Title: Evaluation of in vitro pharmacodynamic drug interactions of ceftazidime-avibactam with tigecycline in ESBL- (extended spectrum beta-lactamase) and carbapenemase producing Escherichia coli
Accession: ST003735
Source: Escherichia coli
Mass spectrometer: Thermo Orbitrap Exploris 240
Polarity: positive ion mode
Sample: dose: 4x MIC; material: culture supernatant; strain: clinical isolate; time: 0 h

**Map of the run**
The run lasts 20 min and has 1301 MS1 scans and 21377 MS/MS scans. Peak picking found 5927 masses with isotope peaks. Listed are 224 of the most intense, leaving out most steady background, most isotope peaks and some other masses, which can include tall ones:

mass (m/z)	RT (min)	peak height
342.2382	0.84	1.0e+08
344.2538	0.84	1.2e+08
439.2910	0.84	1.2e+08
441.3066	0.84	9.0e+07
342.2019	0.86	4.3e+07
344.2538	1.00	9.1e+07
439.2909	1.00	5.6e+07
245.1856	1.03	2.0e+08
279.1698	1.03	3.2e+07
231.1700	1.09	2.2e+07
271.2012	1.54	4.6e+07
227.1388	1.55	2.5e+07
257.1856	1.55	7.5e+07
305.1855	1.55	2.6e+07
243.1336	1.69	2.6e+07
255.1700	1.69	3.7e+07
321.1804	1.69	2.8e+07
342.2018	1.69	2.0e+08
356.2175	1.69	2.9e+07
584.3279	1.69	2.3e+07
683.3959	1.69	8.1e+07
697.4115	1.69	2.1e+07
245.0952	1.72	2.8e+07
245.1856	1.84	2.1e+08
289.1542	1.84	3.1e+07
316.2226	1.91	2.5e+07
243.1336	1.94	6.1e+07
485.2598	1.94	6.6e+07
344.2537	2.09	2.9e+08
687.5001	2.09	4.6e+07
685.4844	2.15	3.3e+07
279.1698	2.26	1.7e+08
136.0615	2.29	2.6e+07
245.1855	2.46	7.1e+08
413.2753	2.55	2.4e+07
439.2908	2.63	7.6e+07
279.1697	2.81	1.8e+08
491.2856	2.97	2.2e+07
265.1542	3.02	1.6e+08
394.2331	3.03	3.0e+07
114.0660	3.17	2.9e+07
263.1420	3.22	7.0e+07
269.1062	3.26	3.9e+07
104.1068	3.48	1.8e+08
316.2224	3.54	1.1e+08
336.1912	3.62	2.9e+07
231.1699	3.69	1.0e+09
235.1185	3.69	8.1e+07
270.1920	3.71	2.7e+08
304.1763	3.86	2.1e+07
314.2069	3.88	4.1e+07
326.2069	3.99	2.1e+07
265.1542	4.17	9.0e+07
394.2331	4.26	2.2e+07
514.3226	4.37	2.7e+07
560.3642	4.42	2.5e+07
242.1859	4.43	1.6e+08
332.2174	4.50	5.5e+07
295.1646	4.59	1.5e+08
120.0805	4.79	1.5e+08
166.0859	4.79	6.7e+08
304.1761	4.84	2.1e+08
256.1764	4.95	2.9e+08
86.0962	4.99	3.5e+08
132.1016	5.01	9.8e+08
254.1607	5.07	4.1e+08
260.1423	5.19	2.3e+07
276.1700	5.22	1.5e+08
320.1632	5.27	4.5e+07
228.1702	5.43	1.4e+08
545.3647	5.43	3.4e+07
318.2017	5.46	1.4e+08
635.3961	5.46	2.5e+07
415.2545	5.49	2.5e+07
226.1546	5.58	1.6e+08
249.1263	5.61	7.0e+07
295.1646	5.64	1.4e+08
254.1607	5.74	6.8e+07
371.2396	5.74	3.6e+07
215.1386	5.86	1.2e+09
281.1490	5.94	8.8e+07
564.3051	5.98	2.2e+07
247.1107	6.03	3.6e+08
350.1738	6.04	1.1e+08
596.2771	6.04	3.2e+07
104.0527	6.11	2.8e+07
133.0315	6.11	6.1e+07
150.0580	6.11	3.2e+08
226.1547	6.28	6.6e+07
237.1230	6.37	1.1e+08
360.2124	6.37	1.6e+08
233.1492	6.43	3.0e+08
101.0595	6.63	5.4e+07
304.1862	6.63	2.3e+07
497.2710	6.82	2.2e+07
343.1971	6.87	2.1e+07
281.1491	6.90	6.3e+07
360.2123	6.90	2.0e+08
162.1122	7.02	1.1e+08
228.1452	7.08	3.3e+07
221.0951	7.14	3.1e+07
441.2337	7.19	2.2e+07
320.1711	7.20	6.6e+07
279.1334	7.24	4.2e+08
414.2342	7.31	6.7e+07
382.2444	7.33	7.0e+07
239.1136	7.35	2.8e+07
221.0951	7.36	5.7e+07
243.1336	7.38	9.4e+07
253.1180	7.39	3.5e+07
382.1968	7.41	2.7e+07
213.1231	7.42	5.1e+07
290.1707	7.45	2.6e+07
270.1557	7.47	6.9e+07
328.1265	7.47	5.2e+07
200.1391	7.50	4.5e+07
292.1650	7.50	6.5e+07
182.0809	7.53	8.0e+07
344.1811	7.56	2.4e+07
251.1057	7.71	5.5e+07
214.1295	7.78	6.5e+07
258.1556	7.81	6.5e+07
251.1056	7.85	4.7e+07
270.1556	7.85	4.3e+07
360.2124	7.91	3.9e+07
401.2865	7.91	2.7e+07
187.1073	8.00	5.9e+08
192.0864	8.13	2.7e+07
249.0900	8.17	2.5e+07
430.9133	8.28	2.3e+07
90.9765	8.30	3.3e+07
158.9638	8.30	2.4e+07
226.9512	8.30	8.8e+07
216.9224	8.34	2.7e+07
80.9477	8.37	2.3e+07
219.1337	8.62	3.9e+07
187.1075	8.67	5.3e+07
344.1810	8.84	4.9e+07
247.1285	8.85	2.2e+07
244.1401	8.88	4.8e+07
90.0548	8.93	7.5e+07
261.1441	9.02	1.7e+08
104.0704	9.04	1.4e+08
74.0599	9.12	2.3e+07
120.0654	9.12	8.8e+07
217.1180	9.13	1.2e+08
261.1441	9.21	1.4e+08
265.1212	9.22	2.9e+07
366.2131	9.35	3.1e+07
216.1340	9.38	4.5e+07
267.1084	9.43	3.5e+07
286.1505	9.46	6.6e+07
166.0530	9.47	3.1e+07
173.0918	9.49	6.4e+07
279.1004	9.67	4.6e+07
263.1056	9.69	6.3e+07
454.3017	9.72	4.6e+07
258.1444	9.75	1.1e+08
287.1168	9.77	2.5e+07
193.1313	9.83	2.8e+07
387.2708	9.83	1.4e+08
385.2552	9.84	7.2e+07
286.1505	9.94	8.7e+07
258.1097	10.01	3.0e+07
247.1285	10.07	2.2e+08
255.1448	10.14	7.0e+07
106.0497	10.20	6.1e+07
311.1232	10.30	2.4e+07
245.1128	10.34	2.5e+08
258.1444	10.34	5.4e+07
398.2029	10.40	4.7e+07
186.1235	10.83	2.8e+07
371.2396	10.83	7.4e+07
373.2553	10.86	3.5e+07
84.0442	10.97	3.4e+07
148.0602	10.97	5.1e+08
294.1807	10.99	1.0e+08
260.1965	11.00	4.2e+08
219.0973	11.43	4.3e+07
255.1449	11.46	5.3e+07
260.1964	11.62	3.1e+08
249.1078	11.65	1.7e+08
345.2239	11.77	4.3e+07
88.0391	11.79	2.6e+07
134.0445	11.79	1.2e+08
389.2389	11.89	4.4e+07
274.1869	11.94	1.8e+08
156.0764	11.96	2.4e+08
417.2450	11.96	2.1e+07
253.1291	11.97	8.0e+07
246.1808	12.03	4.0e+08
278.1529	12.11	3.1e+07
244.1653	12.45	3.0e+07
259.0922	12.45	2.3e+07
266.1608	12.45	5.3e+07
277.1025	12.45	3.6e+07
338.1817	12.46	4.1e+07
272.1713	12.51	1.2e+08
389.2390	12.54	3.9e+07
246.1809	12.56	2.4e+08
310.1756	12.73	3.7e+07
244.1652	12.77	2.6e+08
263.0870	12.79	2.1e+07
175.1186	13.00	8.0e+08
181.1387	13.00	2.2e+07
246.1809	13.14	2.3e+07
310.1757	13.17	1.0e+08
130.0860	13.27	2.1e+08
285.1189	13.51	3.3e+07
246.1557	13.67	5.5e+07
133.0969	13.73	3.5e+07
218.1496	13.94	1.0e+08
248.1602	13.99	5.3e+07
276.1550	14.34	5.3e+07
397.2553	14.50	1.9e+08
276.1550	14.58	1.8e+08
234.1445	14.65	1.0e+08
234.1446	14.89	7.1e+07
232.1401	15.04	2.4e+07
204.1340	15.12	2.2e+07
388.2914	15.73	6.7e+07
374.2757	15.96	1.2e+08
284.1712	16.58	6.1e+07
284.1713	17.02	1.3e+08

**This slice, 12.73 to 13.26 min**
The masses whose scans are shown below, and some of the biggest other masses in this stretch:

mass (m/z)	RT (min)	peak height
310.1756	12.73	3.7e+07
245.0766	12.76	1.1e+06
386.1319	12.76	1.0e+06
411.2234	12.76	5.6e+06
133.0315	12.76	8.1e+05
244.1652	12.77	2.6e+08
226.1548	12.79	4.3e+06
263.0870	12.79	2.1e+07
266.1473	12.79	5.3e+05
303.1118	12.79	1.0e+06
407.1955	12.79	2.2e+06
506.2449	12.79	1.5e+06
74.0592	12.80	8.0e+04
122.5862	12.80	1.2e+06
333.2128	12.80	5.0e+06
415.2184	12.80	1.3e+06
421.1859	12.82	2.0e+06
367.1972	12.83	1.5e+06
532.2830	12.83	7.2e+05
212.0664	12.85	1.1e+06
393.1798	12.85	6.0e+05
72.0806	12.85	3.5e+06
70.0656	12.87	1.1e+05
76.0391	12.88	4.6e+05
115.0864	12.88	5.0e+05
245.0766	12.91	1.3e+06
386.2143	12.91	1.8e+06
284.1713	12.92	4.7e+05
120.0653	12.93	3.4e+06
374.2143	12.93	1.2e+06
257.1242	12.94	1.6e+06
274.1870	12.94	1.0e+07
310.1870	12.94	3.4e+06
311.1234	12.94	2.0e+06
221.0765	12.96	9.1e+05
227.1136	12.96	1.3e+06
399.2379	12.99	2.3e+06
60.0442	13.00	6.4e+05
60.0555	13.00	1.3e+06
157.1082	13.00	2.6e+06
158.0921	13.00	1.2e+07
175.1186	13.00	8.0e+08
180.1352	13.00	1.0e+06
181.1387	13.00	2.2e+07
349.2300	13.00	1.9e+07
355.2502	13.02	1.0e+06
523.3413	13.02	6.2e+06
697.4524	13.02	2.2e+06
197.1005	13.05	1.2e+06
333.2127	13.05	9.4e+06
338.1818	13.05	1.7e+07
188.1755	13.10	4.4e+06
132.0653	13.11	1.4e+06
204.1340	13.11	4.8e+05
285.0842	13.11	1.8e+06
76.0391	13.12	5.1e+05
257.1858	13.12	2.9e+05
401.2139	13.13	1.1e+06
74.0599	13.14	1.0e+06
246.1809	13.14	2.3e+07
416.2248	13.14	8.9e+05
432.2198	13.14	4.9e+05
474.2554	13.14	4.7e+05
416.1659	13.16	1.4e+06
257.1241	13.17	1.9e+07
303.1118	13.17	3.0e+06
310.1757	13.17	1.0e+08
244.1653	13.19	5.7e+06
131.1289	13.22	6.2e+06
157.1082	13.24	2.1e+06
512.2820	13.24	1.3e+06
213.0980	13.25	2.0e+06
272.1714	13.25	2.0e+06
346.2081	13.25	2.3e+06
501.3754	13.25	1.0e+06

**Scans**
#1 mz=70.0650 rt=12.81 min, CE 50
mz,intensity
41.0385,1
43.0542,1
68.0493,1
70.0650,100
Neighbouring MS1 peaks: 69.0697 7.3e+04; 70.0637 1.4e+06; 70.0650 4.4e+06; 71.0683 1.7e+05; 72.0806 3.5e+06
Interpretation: Ion formula C4H8N+; adduct and structure open. Confidence 0.99.
Peak formulas, by exact mass: 70.0650 = C4H8N+ (precursor); 43.0542 = C3H7+ loss of HCN; 41.0385 = C3H5+ loss of CH3N

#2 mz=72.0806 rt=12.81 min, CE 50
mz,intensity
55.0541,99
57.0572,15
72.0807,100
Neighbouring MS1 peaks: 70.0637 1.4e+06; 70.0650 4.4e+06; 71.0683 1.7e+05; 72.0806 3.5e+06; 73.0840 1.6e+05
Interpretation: Ion formula C4H10N+; adduct and structure open. May be an in-source fragment. Confidence 1.00.
Peak formulas, by exact mass: 72.0807 = C4H10N+ (precursor); 55.0541 = C4H7+ loss of NH3

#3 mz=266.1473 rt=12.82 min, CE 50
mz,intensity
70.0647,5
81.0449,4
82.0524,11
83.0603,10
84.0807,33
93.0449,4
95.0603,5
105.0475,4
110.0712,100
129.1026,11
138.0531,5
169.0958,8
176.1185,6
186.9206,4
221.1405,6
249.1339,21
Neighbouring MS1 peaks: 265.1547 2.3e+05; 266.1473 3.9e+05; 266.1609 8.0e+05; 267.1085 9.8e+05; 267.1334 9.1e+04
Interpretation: Ion C11H21N3NaO3+, likely [M+Na]+ of C11H21N3O3; structure open. Confidence 0.84. Class: Carboxylic acids and derivatives. Another ion of the same compound would help confirm this. The spectrum may be mixed.
Peak formulas, by exact mass: 176.1185 = C10H14N3+; 138.0531 = C5H9NNaO2+ loss of C6H12N2O; 129.1026 = C6H13N2O+ loss of C5H8NNaO2; 110.0712 = C5H8N3+ loss of C6H13NaO3; 95.0603 = C5H7N2+ loss of C6H14NNaO3; 93.0449 = C5H5N2+; 84.0807 = C5H10N+ loss of C6H11N2NaO3; 83.0603 = C4H7N2+ loss of C7H14NNaO3; 81.0449 = C4H5N2+ loss of C7H16NNaO3; 70.0647 = C4H8N+ loss of C7H13N2NaO3

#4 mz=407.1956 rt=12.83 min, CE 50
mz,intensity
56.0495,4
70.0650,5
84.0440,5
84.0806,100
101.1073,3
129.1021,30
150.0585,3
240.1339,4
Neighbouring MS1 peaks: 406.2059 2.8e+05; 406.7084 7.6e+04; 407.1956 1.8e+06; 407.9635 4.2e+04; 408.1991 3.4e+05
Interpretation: Tentatively Lys-Glu-Met, CSCCC(NC(=O)C(CCC(=O)O)NC(=O)C(N)CCCCN)C(=O)O or a related isomer (C16H30N4O6S, [M+H]+). Confidence 0.63. Class: Polypeptides.
Peak formulas, by exact mass: 129.1021 = C6H13N2O+; 84.0806 = C5H10N+; 84.0440 = C4H6NO+; 70.0650 = C4H8N+; 56.0495 = C3H6N+

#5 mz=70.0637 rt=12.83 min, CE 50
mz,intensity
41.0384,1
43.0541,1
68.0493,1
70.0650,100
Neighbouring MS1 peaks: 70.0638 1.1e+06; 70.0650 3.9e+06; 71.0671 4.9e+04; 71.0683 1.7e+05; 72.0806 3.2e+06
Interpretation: Tentative composition C4H8N+. Confidence 0.88.
Peak formulas, by exact mass: 70.0650 = C4H8N+ (precursor); 43.0541 = C3H7+ loss of HCN; 41.0384 = C3H5+ loss of CH3N

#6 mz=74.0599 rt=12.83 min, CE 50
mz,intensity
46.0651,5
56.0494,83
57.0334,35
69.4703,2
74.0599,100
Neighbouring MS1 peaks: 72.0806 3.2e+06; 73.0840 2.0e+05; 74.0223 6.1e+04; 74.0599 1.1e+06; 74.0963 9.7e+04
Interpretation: Ion C3H8NO+, likely [M+H]+ of C3H7NO; structure open. Confidence 0.89.
Ranked candidates for C3H7NO [M+H]+: Aminoacetone, CC(=O)CN 39%; Propanamide, CCC(N)=O 9%; 2-aminoprop-2-en-1-ol, C=C(N)CO 3%; not listed 49%
Peak formulas, by exact mass: 74.0599 = C3H8NO+ (precursor); 57.0334 = C3H5O+ loss of NH3; 56.0494 = C3H6N+ loss of H2O; 46.0651 = C2H8N+ loss of CO

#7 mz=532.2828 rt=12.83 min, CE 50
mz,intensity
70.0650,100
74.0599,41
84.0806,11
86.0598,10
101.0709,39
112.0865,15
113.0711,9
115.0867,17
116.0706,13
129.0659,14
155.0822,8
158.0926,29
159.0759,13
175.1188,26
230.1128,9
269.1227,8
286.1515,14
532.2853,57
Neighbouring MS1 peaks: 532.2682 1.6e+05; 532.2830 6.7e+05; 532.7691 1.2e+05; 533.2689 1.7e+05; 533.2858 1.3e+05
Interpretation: Tentative composition C20H38N9O8+. Confidence 0.83. Class: Polypeptides.
Peak formulas, by exact mass: 532.2853 = C20H38N9O8+ (precursor); 269.1227 = C10H21O8+; 230.1128 = C9H16N3O4+; 175.1188 = C6H15N4O2+; 159.0759 = C6H11N2O3+; 158.0926 = C6H12N3O2+; 155.0822 = C7H11N2O2+; 129.0659 = C5H9N2O2+; 116.0706 = C5H10NO2+; 115.0867 = C5H11N2O+; 113.0711 = C5H9N2O+; 112.0865 = C5H10N3+; 101.0709 = C4H9N2O+; 86.0598 = C4H8NO+; 84.0806 = C5H10N+; 74.0599 = C3H8NO+; 70.0650 = C4H8N+

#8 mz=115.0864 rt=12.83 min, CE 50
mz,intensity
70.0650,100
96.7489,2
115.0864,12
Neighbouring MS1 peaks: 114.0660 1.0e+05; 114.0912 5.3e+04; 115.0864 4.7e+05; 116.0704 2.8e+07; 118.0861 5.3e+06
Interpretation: Ion C5H11N2O+, likely [M+H]+ of C5H10N2O; structure open. A better scan would help confirm this. Confidence 0.78.
Ranked candidates for C5H10N2O [M+H]+: prolinamide, NC(=O)C1CCCN1 29%; 3-aminopiperidin-2-one, NC1CCCNC1=O 3%; not listed 68%
Peak formulas, by exact mass: 115.0864 = C5H11N2O+ (precursor); 70.0650 = C4H8N+ loss of CH3NO

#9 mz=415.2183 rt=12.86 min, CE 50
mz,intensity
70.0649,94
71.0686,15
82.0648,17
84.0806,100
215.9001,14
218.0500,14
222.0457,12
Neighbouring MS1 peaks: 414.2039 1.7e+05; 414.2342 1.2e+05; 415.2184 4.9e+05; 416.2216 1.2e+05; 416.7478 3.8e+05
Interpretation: Low-mass fragments fit 84.0806 C5H10N+, 82.0648 C5H8N+, 70.0649 C4H8N+. Commonly read as 84.0806 (lysine or pipecolate immonium), 70.0649 (proline immonium), though other structures fit. Candidate ion formulas, none certain: C18H31N4O7+ 0.44. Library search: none.

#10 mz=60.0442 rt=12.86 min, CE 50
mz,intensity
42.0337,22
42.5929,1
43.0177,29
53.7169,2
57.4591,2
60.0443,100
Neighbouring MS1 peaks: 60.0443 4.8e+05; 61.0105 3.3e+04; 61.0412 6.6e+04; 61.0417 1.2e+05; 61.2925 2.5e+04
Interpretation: Ion formula C2H6NO+; adduct and structure open. Confidence 1.00. Class: Carboximidic acids and derivatives. May be an in-source fragment.
Peak formulas, by exact mass: 60.0443 = C2H6NO+ (precursor); 43.0177 = C2H3O+ loss of NH3; 42.0337 = C2H4N+ loss of H2O

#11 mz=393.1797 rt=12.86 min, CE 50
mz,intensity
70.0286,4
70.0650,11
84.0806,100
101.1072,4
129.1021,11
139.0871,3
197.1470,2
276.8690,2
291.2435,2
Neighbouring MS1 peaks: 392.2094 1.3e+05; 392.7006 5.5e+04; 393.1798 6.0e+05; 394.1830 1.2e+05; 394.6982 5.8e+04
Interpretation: Tentatively Lys-Met-Asp, CSCCC(NC(=O)C(N)CCCCN)C(=O)NC(CC(=O)O)C(=O)O or a related isomer (C15H28N4O6S, [M+H]+). Confidence 0.51.
Peak formulas, by exact mass: 129.1021 = C6H13N2O+; 84.0806 = C5H10N+; 70.0650 = C4H8N+

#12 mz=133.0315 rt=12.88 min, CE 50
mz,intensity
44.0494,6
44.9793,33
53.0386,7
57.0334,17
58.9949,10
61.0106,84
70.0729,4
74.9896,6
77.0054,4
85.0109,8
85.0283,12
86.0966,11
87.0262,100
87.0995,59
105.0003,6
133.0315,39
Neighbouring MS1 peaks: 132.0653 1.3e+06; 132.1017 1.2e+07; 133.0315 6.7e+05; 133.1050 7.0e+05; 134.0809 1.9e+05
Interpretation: Losses from the precursor: CH2O2 to 87.0262. Low-mass fragments fit 85.0283 C4H5O2+, 57.0334 C3H5O+, 53.0386 C4H5+. No formula scored well. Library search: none. The spectrum may be mixed.

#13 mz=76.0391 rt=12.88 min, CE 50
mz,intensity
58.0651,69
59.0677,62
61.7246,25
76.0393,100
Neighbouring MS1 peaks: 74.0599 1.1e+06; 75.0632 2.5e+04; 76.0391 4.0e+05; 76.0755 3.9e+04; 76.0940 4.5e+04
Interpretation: Tentative composition C2H6NO2+.

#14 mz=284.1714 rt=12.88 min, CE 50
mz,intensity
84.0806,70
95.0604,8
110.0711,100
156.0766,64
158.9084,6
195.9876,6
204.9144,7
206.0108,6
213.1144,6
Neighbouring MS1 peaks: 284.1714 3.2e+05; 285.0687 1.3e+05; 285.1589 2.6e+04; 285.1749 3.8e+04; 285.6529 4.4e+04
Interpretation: Likely lysylhistidine, NCCCCC(N)C(=O)NC(Cc1cnc[nH]1)C(=O)O or a close isomer (C12H21N5O3, [M+H]+). Confidence 0.71. Class: Carboxylic acids and derivatives.
Peak formulas, by exact mass: 156.0766 = C6H10N3O2+ loss of C6H12N2O; 110.0711 = C5H8N3+ loss of C7H14N2O3; 95.0604 = C5H7N2+ loss of C7H15N3O3; 84.0806 = C5H10N+

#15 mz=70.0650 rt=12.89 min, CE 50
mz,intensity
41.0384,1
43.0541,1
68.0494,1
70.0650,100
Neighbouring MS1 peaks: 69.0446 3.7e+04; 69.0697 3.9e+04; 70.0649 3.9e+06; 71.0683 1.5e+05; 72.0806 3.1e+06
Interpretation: Elutes with scan 11, whose fragments include this mass, so it may be a piece broken off in the ion source. Going by this scan only: Ion formula C4H8N+; adduct and structure open. May be an in-source fragment. Confidence 0.99.
Peak formulas, by exact mass: 70.0650 = C4H8N+ (precursor); 43.0541 = C3H7+ loss of HCN; 41.0384 = C3H5+ loss of CH3N

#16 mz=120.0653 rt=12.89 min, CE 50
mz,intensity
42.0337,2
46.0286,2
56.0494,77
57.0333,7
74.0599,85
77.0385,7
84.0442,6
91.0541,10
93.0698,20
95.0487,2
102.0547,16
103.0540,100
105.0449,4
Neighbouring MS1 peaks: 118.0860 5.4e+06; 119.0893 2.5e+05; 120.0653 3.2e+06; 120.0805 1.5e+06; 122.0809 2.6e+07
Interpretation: Ion formula C4H10NO3+; adduct and structure open. Confidence 1.00. Class: Carboxylic acids and derivatives.
Peak formulas, by exact mass: 102.0547 = C4H8NO2+ loss of H2O; 84.0442 = C4H6NO+ loss of 2 H2O; 74.0599 = C3H8NO+ loss of CH2O2; 57.0333 = C3H5O+ loss of CH5NO2; 56.0494 = C3H6N+ loss of CH2O2 + H2O

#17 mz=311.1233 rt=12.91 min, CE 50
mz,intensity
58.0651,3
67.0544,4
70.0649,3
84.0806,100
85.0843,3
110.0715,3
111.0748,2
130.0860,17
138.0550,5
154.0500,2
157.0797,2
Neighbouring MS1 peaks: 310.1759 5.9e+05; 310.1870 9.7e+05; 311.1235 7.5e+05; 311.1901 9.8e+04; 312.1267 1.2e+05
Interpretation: Formula only (level 4): C14H18N2O6, [M+H]+.
Peak formulas, by exact mass: 138.0550 = C7H8NO2+ loss of C7H11NO4; 130.0860 = C6H12NO2+ loss of C8H7NO4; 84.0806 = C5H10N+

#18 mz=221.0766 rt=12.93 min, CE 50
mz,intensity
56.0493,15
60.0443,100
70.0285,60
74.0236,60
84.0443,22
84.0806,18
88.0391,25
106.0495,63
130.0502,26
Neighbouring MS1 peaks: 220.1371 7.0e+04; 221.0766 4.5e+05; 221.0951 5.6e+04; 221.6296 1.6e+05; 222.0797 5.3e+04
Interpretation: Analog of Aspartyl-Aspartate (NC(CC(=O)O)C(=O)NC(CC(=O)O)C(=O)O); mass difference -27.9949, -CO. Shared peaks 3, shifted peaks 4. Likely C7H12N2O6, observed as [M+H]+. Treat the relationship as a lead only.
Peak formulas, by exact mass: 130.0502 = C5H8NO3+ loss of C2H5NO3; 106.0495 = C3H8NO3+ loss of C4H5NO3; 88.0391 = C3H6NO2+ loss of C4H7NO4; 84.0806 = C5H10N+ loss of C2H3NO6; 74.0236 = C2H4NO2+ loss of C5H9NO4; 70.0285 = C3H4NO+ loss of C4H9NO5; 60.0443 = C2H6NO+ loss of C5H7NO5

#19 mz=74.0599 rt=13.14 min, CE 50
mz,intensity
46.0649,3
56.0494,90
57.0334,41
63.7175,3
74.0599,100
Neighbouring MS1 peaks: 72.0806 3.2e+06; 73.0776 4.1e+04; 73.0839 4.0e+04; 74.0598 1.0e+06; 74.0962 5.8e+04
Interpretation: Ion C3H8NO+, likely [M+H]+ of C3H7NO; structure open. Confidence 0.89.
Ranked candidates for C3H7NO [M+H]+: Aminoacetone, CC(=O)CN 39%; Propanamide, CCC(N)=O 9%; 2-aminoprop-2-en-1-ol, C=C(N)CO 3%; not listed 49%
Peak formulas, by exact mass: 74.0599 = C3H8NO+ (precursor); 57.0334 = C3H5O+ loss of NH3; 56.0494 = C3H6N+ loss of H2O

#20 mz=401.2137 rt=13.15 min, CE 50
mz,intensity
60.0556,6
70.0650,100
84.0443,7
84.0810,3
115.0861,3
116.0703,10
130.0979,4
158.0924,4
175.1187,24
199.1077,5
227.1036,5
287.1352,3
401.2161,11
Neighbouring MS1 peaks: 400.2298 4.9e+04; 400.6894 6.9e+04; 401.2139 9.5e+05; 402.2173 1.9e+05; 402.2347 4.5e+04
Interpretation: Ion C16H29N6O6+, likely [M+H]+ of C16H28N6O6; structure open. Confidence 1.00.
Peak formulas, by exact mass: 401.2161 = C16H29N6O6+ (precursor); 199.1077 = C9H15N2O3+; 175.1187 = C6H15N4O2+; 158.0924 = C6H12N3O2+; 130.0979 = C5H12N3O+; 116.0703 = C5H10NO2+; 84.0443 = C4H6NO+; 70.0650 = C4H8N+

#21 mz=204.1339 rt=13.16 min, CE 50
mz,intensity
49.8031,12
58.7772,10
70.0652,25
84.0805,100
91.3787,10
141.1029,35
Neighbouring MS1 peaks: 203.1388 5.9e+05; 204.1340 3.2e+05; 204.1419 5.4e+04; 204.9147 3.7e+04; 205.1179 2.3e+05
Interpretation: Ion C8H18N3O3+, likely [M+H]+ of C8H17N3O3; structure open. Confidence 0.87. Class: Carboxylic acids and derivatives.
Peak formulas, by exact mass: 141.1029 = C7H13N2O+ loss of CH5NO2; 84.0805 = C5H10N+ loss of C3H8N2O3; 70.0652 = C4H8N+ loss of C4H10N2O3

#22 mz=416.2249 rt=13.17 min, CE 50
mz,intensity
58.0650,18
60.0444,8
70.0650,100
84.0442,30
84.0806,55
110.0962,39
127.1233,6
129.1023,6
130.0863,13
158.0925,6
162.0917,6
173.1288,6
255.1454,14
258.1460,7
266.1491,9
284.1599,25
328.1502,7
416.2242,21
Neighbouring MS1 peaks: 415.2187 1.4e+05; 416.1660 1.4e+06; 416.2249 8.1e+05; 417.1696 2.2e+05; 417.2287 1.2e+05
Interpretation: Ion C16H30N7O6+, likely [M+H]+ of C16H29N7O6; structure open. Confidence 0.83. Class: Polypeptides. A better scan would help confirm this. The spectrum may be mixed.
Peak formulas, by exact mass: 416.2242 = C16H30N7O6+ (precursor); 328.1502 = C14H22N3O6+ loss of C2H8N4; 284.1599 = C13H22N3O4+ loss of C3H8N4O2; 266.1491 = C13H20N3O3+ loss of C3H10N4O3; 255.1454 = C11H19N4O3+ loss of C5H11N3O3; 173.1288 = C8H17N2O2+; 162.0917 = C10H12NO+; 158.0925 = C6H12N3O2+; 130.0863 = C6H12NO2+; 129.1023 = C6H13N2O+; 127.1233 = C7H15N2+; 110.0962 = C7H12N+; 84.0806 = C5H10N+; 84.0442 = C4H6NO+; 70.0650 = C4H8N+; 60.0444 = C2H6NO+; 58.0650 = C3H8N+

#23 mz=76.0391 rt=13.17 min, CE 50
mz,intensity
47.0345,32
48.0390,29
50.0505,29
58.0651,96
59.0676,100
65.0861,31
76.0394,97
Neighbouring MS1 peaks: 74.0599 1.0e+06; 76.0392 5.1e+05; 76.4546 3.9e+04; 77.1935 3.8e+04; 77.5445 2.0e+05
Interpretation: Tentative composition C2H6NO2+. A better scan would help confirm this. Some main peaks are unassigned, so the spectrum may be mixed.

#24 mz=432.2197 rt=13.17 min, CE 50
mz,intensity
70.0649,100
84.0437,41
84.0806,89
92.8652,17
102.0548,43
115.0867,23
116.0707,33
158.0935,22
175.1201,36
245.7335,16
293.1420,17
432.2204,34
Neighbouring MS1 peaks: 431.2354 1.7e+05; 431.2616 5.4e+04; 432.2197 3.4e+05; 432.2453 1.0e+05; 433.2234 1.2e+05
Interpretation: Tentatively glutamylglutaminylarginine, NC(=O)CCC(NC(=O)C(N)CCC(=O)O)C(=O)NC(CCCN=C(N)N)C(=O)O or a related isomer (C16H29N7O7, [M+H]+). Confidence 0.51. Class: Polypeptides.
Peak formulas, by exact mass: 432.2204 = C16H30N7O7+ (precursor); 116.0707 = C5H10NO2+; 115.0867 = C5H11N2O+; 102.0548 = C4H8NO2+; 84.0806 = C5H10N+; 84.0437 = C4H6NO+; 70.0649 = C4H8N+

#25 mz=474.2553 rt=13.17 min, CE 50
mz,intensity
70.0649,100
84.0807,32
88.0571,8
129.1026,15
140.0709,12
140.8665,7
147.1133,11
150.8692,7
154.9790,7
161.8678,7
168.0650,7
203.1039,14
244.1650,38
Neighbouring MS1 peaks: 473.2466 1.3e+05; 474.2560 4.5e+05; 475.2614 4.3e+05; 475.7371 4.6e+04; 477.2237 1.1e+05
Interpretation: Low-mass fragments fit 168.0650 C8H10NO3+, 84.0807 C5H10N+, 70.0649 C4H8N+. Commonly read as 84.0807 (lysine or pipecolate immonium), 70.0649 (proline immonium), though other structures fit. No formula scored well. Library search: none.

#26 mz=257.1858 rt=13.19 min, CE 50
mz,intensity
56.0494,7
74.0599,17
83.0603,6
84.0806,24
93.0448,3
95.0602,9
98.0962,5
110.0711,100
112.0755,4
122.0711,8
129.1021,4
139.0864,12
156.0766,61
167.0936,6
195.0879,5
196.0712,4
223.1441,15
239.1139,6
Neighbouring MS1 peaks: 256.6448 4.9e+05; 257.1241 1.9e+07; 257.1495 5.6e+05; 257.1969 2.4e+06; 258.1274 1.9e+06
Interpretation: Ion formula C13H25N2O3+; adduct and structure open. A better scan would help confirm this. The spectrum may be mixed.

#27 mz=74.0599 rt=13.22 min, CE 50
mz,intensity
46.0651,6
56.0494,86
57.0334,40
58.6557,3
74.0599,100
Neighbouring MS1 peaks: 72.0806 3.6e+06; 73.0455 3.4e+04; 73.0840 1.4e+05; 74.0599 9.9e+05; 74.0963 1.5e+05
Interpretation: Ion C3H8NO+, likely [M+H]+ of C3H7NO; structure open. Confidence 0.89.
Ranked candidates for C3H7NO [M+H]+: Aminoacetone, CC(=O)CN 39%; Propanamide, CCC(N)=O 9%; 2-aminoprop-2-en-1-ol, C=C(N)CO 3%; not listed 49%
Peak formulas, by exact mass: 74.0599 = C3H8NO+ (precursor); 57.0334 = C3H5O+ loss of NH3; 56.0494 = C3H6N+ loss of H2O; 46.0651 = C2H8N+ loss of CO

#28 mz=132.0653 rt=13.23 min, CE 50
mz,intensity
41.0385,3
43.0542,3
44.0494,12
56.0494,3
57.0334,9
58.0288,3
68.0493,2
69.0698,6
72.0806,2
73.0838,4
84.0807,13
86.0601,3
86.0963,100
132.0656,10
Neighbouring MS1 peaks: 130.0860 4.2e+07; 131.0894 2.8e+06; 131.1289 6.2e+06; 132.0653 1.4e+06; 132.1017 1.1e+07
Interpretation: Ion formula C5H10NO3+; adduct and structure open. Some main peaks are unassigned, so the spectrum may be mixed. The spectrum may be mixed.

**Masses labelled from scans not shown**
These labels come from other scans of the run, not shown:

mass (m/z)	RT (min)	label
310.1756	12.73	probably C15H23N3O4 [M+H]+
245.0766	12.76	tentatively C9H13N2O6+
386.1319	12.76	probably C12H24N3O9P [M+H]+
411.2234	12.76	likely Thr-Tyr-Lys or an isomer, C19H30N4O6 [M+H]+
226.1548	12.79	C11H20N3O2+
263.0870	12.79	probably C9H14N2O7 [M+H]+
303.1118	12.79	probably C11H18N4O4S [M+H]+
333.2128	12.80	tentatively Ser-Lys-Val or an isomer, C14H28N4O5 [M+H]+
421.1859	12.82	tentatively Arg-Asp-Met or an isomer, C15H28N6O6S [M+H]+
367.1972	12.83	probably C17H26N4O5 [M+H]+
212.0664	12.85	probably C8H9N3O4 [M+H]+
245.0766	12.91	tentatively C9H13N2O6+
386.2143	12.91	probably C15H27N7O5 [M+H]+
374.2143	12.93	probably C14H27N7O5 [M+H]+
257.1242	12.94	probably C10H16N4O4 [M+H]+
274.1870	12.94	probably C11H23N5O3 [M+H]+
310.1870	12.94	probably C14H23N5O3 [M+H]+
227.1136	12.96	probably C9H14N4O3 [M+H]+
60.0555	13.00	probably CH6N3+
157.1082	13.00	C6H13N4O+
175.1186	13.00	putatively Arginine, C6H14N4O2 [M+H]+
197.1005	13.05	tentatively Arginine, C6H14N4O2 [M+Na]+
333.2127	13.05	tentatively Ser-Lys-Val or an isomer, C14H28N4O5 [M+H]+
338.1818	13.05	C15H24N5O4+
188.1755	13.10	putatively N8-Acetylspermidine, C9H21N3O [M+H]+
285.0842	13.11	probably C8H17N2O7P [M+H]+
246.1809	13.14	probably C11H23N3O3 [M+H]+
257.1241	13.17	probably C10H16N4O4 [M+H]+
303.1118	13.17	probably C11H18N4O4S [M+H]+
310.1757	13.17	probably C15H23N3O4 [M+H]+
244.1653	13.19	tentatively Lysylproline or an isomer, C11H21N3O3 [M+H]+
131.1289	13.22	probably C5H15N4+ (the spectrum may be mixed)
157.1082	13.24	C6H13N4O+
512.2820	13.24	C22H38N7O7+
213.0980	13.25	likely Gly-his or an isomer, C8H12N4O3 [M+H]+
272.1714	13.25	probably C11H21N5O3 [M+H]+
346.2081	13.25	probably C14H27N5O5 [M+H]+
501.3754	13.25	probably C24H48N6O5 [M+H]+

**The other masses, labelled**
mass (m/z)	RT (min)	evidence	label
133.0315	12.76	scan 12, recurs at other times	unknown (perhaps background, or a peak's tail)
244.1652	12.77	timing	probably [M+H]+ of the molecule that gives 266.1473 (C11H21N3O3)
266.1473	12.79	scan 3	probably C11H21N3O3 [M+Na]+ (the spectrum may be mixed)
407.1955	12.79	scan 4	tentatively Lys-Glu-Met or an isomer, C16H30N4O6S [M+H]+
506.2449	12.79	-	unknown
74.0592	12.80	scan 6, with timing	C3H8NO+, probably an in-source fragment of the molecule that gives 532.2830 (tentatively C20H38N9O8+)
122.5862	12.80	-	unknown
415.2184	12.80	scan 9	unknown
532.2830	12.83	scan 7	tentatively C20H38N9O8+
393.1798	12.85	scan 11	tentatively Lys-Met-Asp or an isomer, C15H28N4O6S [M+H]+
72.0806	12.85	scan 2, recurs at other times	C4H10N+ (perhaps background, or a peak's tail)
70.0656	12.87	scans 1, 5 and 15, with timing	C4H8N+, probably an in-source fragment of the molecule that gives 393.1798 (tentatively Lys-Met-Asp or an isomer)
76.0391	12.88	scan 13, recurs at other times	tentatively C2H6NO2+ (perhaps background, or a peak's tail)
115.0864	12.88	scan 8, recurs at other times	probably C5H10N2O [M+H]+ (perhaps background, or a peak's tail)
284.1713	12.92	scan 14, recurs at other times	likely lysylhistidine or an isomer, C12H21N5O3 [M+H]+ (perhaps background, or a peak's tail)
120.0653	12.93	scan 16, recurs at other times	C4H10NO3+ (perhaps background, or a peak's tail)
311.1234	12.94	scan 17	probably C14H18N2O6 [M+H]+
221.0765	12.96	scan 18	probably C7H12N2O6 [M+H]+
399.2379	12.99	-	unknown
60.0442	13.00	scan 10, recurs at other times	C2H6NO+ (perhaps background, or a peak's tail)
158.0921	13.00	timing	probably [M+H-NH3]+ of the molecule that gives 175.1186 (putatively Arginine)
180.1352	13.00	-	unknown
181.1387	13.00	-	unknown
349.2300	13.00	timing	probably [2M+H]+ of the molecule that gives 175.1186 (putatively Arginine)
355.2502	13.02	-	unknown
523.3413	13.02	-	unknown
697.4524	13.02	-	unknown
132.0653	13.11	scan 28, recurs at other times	probably C5H10NO3+ (the spectrum may be mixed) (perhaps background, or a peak's tail)
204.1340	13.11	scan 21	probably C8H17N3O3 [M+H]+
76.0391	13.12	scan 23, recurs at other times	tentatively C2H6NO2+ (the spectrum may be mixed) (perhaps background, or a peak's tail)
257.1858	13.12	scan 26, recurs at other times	probably C13H25N2O3+ (the spectrum may be mixed) (perhaps background, or a peak's tail)
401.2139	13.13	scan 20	probably C16H28N6O6 [M+H]+
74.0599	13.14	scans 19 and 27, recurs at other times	probably C3H7NO [M+H]+ (perhaps background, or a peak's tail)
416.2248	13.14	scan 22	probably C16H29N7O6 [M+H]+ (the spectrum may be mixed)
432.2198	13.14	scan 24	tentatively glutamylglutaminylarginine or an isomer, C16H29N7O7 [M+H]+
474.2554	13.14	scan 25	unknown
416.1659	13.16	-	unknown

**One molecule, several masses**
- At 12.79 min, 2 masses probably come from one molecule, C11H21N3O3: 266.1473 [M+Na]+ and 244.1652 [M+H]+.
- At 12.85 min, 2 masses probably come from one molecule, tentatively Lys-Met-Asp or an isomer (C15H28N4O6S): 393.1798 [M+H]+ and 70.0656 fragment.
- At 13.00 min, 3 masses probably come from one molecule, putatively Arginine (C6H14N4O2): 175.1186 [M+H]+, 349.2300 [2M+H]+ and 158.0921 [M+H-NH3]+.